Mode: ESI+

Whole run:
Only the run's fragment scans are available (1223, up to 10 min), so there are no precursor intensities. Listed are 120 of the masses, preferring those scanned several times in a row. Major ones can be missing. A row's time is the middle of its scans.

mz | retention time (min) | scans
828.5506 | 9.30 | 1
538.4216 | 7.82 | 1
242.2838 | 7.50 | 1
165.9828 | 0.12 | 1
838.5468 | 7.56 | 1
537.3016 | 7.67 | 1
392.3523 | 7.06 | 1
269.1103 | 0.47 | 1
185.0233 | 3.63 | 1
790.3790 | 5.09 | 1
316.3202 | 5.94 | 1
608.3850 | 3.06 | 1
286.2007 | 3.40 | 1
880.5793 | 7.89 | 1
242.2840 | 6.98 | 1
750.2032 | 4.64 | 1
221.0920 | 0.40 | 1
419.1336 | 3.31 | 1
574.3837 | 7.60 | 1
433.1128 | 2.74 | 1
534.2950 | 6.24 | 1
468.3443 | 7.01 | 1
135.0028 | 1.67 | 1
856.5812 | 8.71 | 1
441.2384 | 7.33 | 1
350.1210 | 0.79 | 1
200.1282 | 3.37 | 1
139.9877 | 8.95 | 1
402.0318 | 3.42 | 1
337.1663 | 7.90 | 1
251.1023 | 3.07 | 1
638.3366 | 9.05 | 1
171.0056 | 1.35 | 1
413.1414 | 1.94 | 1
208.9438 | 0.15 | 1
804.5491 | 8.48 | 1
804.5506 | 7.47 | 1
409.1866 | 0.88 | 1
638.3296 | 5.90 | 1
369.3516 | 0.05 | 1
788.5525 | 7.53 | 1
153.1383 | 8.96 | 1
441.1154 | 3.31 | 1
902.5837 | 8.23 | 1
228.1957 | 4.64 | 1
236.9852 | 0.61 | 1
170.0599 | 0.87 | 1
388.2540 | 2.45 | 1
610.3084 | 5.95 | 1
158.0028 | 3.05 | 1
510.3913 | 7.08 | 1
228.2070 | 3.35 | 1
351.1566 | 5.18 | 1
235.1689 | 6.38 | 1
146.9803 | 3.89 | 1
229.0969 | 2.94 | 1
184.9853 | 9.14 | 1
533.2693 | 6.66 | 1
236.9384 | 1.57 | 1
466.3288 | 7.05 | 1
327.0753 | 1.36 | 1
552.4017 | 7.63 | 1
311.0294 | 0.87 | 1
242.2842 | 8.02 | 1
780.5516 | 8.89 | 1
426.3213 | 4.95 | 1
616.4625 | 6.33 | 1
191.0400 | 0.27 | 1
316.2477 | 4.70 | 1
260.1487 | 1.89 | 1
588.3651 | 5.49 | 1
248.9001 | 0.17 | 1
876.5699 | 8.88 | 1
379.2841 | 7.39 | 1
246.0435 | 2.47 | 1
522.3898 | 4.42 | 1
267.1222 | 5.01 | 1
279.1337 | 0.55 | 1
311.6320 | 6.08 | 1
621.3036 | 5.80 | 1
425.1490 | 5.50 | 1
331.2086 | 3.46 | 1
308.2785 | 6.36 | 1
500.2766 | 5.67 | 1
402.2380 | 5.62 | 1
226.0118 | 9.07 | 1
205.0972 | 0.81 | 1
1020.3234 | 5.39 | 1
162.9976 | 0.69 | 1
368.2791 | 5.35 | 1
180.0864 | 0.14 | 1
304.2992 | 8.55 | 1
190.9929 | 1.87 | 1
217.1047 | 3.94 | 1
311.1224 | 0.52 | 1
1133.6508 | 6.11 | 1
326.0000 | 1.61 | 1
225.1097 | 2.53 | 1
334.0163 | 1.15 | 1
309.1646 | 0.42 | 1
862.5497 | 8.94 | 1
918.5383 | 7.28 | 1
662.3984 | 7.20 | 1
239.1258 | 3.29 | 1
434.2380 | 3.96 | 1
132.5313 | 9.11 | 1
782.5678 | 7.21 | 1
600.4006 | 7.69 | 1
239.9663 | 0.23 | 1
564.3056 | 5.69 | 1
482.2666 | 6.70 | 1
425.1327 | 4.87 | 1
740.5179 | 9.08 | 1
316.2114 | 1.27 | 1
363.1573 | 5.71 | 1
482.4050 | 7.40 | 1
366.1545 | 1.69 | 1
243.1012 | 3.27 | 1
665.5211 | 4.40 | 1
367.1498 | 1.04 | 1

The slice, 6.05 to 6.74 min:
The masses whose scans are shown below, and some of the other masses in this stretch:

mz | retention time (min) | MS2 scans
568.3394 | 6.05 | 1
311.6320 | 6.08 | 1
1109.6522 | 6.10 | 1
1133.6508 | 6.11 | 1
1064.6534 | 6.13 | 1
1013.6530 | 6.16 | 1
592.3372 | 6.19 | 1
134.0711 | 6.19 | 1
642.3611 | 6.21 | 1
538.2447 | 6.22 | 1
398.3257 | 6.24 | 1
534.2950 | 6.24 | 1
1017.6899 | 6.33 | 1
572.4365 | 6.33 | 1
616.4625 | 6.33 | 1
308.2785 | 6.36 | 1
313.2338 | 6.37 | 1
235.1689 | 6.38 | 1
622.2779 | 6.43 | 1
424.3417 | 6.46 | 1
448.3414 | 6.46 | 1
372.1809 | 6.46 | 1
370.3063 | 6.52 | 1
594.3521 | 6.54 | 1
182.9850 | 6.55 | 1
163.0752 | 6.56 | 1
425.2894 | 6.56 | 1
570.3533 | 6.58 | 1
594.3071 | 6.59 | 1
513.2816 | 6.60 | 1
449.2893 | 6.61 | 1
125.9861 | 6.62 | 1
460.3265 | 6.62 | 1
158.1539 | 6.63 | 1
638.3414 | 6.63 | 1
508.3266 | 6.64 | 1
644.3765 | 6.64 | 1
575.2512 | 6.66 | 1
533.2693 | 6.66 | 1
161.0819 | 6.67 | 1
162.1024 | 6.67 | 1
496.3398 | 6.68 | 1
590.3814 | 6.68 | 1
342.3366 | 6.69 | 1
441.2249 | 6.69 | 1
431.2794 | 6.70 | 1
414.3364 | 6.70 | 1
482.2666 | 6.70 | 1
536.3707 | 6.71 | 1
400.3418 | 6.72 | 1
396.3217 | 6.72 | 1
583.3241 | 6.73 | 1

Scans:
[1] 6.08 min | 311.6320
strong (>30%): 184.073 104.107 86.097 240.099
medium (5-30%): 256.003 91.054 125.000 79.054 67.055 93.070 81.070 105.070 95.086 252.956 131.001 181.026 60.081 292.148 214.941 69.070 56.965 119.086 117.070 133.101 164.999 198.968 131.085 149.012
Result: Fragments with one fitting formula: 105.070 C8H9+, 104.107 C5H14NO+, 95.086 C7H11+, 93.070 C7H9+, 91.054 C7H7+, 86.097 C5H12N+, 81.070 C6H9+, 79.054 C6H7+, 69.070 C5H9+, 67.055 C5H7+, 60.081 C3H10N+. No formula scored well. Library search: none.

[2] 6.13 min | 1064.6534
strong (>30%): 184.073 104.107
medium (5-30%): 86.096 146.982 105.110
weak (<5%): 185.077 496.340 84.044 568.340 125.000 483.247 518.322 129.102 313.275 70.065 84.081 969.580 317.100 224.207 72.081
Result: Fragments with one fitting formula: 104.107 C5H14NO+, 86.096 C5H12N+. No formula scored well. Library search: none.

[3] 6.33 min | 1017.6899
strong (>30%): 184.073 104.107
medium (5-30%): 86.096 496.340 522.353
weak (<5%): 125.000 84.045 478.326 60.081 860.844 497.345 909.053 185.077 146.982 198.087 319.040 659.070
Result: Fragments with one fitting formula: 104.107 C5H14NO+, 86.096 C5H12N+. No formula scored well. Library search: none.

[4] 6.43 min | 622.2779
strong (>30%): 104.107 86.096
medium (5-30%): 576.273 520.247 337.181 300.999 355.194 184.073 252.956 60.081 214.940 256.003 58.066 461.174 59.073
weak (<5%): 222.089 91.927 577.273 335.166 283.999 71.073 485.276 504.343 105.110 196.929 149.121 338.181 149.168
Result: Losses from the precursor: CH2O2 to 576.273. Fragments with one fitting formula: 104.107 C5H14NO+, 86.096 C5H12N+, 60.081 C3H10N+, 58.066 C3H8N+. No formula scored well. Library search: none.

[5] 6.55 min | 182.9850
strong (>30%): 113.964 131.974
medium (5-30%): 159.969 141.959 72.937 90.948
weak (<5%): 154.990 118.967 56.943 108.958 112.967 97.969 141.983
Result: Reads as inorganic or metal-containing ion. Confidence 0.80.

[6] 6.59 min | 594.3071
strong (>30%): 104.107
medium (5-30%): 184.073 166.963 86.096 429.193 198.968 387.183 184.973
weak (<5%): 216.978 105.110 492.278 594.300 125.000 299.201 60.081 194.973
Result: Fragments with one fitting formula: 104.107 C5H14NO+, 86.096 C5H12N+. No formula scored well. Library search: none.

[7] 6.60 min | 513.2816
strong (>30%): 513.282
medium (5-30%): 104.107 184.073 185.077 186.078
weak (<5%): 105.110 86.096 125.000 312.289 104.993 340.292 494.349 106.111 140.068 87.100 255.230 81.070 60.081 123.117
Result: Fragments with one fitting formula: 104.107 C5H14NO+, 86.096 C5H12N+. No formula scored well. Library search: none.

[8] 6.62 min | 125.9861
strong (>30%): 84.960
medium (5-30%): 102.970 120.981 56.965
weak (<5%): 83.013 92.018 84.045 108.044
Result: Probably not a sample metabolite as such: calcium adduct ion, CaC3H4NO2+. Confidence 0.65.

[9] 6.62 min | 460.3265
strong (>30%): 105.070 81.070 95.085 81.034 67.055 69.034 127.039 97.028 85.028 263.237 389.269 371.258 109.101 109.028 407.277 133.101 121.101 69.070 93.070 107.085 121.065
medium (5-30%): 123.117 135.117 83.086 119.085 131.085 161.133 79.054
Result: A weak lead: FA 18:2 ester of glucose, C24H42O7, [M+NH4]+. Confidence 0.51.
Peak assignments:
  67.055 = C5H7+
  69.034 = C4H5O+
  69.070 = C5H9+
  79.054 = C6H7+
  81.034 = C5H5O+
  81.070 = C6H9+
  83.086 = C6H11+
  85.028 = C4H5O2+
  93.070 = C7H9+
  95.085 = C7H11+
  97.028 = C5H5O2+
  105.070 = C8H9+
  107.085 = C8H11+
  109.028 = C6H5O2+
  109.101 = C8H13+
  119.085 = C9H11+
  121.065 = C8H9O+
  121.101 = C9H13+
  123.117 = C9H15+
  127.039 = C6H7O3+
  131.085 = C10H11+
  133.101 = C10H13+
  135.117 = C10H15+
  161.133 = C12H17+
  263.237 = C18H31O+
  371.258 = C24H35O3+
  389.269 = C24H37O4+

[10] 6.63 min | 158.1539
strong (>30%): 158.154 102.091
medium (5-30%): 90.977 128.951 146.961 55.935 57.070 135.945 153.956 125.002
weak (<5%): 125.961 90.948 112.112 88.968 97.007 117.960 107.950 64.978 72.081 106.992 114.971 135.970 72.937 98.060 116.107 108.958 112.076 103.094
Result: Likely formula C9H19NO ([M+H]+, ion C9H20NO+).

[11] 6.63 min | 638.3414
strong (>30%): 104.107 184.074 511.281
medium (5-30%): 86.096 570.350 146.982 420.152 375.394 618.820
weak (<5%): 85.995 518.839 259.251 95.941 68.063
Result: Fragments with one fitting formula: 104.107 C5H14NO+, 86.096 C5H12N+. No formula scored well. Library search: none.

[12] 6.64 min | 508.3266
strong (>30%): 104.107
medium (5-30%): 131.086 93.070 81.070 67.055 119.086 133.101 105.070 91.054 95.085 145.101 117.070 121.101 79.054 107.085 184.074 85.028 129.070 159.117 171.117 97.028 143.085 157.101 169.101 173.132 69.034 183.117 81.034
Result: Ion formula probably C28H46NO7+. Confidence 0.89.
Peak assignments:
  67.055 = C5H7+
  69.034 = C4H5O+
  79.054 = C6H7+
  81.034 = C5H5O+
  81.070 = C6H9+
  85.028 = C4H5O2+
  91.054 = C7H7+
  93.070 = C7H9+
  95.085 = C7H11+
  97.028 = C5H5O2+
  104.107 = C5H14NO+
  105.070 = C8H9+
  107.085 = C8H11+
  117.070 = C9H9+
  119.086 = C9H11+
  121.101 = C9H13+
  129.070 = C10H9+
  131.086 = C10H11+
  133.101 = C10H13+
  143.085 = C11H11+
  145.101 = C11H13+
  157.101 = C12H13+
  159.117 = C12H15+
  169.101 = C13H13+
  171.117 = C13H15+
  173.132 = C13H17+
  183.117 = C14H15+

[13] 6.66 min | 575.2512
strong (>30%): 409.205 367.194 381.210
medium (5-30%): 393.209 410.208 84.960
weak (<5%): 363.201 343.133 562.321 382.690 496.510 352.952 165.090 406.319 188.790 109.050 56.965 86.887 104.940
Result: Ranked ion formulas (unconfirmed): C27H43O11S+ 0.21. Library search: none.

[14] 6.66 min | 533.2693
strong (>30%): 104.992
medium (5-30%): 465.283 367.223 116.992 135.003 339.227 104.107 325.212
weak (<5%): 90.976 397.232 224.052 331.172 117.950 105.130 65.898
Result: Fragments with one fitting formula: 104.107 C5H14NO+. Ranked ion formulas (unconfirmed): C27H42N4O3PS+ 0.24. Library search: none.

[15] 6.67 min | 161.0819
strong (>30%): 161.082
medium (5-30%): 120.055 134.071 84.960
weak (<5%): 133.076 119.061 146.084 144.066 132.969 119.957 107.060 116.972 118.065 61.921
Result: Ion formula C8H9N4+; adduct and structure open.

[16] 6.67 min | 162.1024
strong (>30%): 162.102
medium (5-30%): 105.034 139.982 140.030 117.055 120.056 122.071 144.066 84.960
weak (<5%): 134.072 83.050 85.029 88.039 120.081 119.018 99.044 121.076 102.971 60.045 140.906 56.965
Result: Ion formula C9H12N3+; adduct and structure open. This scan alone may not settle the call.

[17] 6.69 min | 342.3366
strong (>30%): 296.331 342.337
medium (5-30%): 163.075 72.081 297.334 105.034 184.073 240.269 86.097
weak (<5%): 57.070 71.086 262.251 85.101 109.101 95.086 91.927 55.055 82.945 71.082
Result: Tentatively 2-(hexadecylamino)-3-methylbutanoic acid, CCCCCCCCCCCCCCCCNC(C(=O)O)C(C)C or a related isomer (C21H43NO2, [M+H]+). Confidence 0.70.
Peak assignments:
  72.081 = C4H10N+
  86.097 = C5H12N+
  240.269 = C16H34N+
  296.331 = C20H42N+ loss of CH2O2
  342.337 = precursor

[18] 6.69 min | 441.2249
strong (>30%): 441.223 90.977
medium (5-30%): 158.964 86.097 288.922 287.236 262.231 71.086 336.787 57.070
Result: Fragments with one fitting formula: 86.097 C5H12N+, 71.086 C5H11+, 57.070 C4H9+. No formula scored well. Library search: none.

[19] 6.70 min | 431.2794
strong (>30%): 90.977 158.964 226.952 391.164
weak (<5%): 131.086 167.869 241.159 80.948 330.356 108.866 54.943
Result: Ion formula C26H39O5+; adduct and structure open. This scan alone may not settle the call. Much of the strong signal is not assigned to this ion.

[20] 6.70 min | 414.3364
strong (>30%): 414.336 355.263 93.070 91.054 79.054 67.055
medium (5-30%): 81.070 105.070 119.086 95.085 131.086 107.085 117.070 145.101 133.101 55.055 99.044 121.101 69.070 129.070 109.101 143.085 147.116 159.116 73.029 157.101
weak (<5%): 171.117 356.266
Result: Likely the lipid FA 22:6 ester of choline (C27H44NO2, [M]+). Confidence 0.75.
Peak assignments:
  55.055 = C4H7+
  67.055 = C5H7+
  69.070 = C5H9+
  73.029 = C3H5O2+
  79.054 = C6H7+
  81.070 = C6H9+
  91.054 = C7H7+
  93.070 = C7H9+
  95.085 = C7H11+
  99.044 = C5H7O2+
  105.070 = C8H9+
  107.085 = C8H11+
  109.101 = C8H13+
  117.070 = C9H9+
  119.086 = C9H11+
  121.101 = C9H13+
  129.070 = C10H9+
  131.086 = C10H11+
  133.101 = C10H13+
  143.085 = C11H11+
  145.101 = C11H13+
  147.116 = C11H15+
  157.101 = C12H13+
  159.116 = C12H15+
  171.117 = C13H15+
  355.263 = C24H35O2+ loss of C3H9N
  414.336 = precursor

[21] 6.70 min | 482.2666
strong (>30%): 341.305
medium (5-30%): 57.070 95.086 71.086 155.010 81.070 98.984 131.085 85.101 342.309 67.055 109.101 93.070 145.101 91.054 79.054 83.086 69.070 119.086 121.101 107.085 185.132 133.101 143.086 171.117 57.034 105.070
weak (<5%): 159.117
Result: Fragments with one fitting formula: 171.117 C13H15+, 145.101 C11H13+, 143.086 C11H11+, 133.101 C10H13+, 131.085 C10H11+, 121.101 C9H13+, 119.086 C9H11+, 109.101 C8H13+, 107.085 C8H11+, 105.070 C8H9+, 95.086 C7H11+, 93.070 C7H9+, 91.054 C7H7+, 85.101 C6H13+, 83.086 C6H11+, 81.070 C6H9+, 79.054 C6H7+, 71.086 C5H11+, 69.070 C5H9+, 67.055 C5H7+, 57.070 C4H9+, 57.034 C3H5O+. Ranked ion formulas (unconfirmed): C25H41NO6P+ 0.46. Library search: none.

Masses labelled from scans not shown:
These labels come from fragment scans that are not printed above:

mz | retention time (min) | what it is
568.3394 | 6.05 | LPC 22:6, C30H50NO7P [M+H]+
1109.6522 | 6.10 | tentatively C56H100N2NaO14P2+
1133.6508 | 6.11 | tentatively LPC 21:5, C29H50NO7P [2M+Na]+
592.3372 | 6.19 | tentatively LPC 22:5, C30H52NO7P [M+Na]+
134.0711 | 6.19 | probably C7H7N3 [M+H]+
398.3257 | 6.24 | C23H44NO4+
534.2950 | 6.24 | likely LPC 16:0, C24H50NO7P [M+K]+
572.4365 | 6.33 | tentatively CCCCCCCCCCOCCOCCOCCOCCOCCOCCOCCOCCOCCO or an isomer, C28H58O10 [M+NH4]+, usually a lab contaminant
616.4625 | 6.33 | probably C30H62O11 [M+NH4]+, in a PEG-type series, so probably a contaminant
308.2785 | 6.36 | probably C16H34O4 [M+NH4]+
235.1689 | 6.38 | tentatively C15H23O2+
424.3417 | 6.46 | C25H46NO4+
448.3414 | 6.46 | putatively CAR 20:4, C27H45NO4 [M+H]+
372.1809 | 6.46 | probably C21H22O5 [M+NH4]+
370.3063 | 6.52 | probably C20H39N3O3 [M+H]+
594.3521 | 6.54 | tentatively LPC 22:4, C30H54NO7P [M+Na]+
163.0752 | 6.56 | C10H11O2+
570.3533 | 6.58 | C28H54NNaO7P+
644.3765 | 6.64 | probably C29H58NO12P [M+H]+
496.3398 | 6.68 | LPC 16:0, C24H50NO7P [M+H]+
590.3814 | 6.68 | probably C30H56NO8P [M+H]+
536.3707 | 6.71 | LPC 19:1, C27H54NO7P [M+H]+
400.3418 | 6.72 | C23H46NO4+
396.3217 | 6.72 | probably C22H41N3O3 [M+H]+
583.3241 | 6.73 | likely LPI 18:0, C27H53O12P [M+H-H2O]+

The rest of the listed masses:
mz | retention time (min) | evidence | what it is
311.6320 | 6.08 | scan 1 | unassigned
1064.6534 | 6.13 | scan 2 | unassigned
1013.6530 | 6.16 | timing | probably [2M+Na]+ of the molecule that gives 534.2950 (likely LPC 16:0)
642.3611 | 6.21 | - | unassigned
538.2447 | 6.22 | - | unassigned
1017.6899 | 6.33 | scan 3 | unassigned
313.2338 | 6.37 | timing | probably [M+Na]+ of the molecule that gives 308.2785 (C16H34O4)
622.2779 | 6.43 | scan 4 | unassigned
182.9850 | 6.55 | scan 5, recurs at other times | probably an inorganic or metal-containing ion (perhaps background, or a peak's tail)
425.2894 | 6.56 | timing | probably [M+H-H2O]+ of the molecule that gives 460.3265 (tentatively FA 18:2 ester of glucose)
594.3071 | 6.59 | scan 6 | unassigned
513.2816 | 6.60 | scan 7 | unassigned
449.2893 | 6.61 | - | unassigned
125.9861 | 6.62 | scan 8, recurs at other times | probably a calcium adduct ion (perhaps background, or a peak's tail)
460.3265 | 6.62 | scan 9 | tentatively FA 18:2 ester of glucose, C24H42O7 [M+NH4]+
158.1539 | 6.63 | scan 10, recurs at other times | probably C9H19NO [M+H]+ (perhaps background, or a peak's tail)
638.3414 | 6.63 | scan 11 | unassigned
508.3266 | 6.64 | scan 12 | tentatively C28H46NO7+
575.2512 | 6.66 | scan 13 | unassigned
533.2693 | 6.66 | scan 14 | unassigned
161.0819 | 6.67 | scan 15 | probably C8H9N4+
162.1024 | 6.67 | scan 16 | probably C9H12N3+
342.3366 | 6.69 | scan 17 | tentatively 2-(hexadecylamino)-3-methylbutanoic acid or an isomer, C21H43NO2 [M+H]+
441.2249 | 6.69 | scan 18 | unassigned
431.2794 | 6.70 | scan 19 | probably C26H39O5+ (the spectrum may be mixed)
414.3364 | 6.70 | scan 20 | likely FA 22:6 ester of choline, C27H44NO2 [M]+
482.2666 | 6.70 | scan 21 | unassigned

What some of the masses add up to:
- At 6.24 min, 2 masses probably come from one molecule, likely LPC 16:0 (C24H50NO7P): 534.2950 [M+K]+ and 1013.6530 [2M+Na]+.
- At 6.36 min, 2 masses probably come from one molecule, C16H34O4: 308.2785 [M+NH4]+ and 313.2338 [M+Na]+.
- At 6.62 min, 2 masses probably come from one molecule, tentatively FA 18:2 ester of glucose (C24H42O7): 460.3265 [M+NH4]+ and 425.2894 [M+H-H2O]+.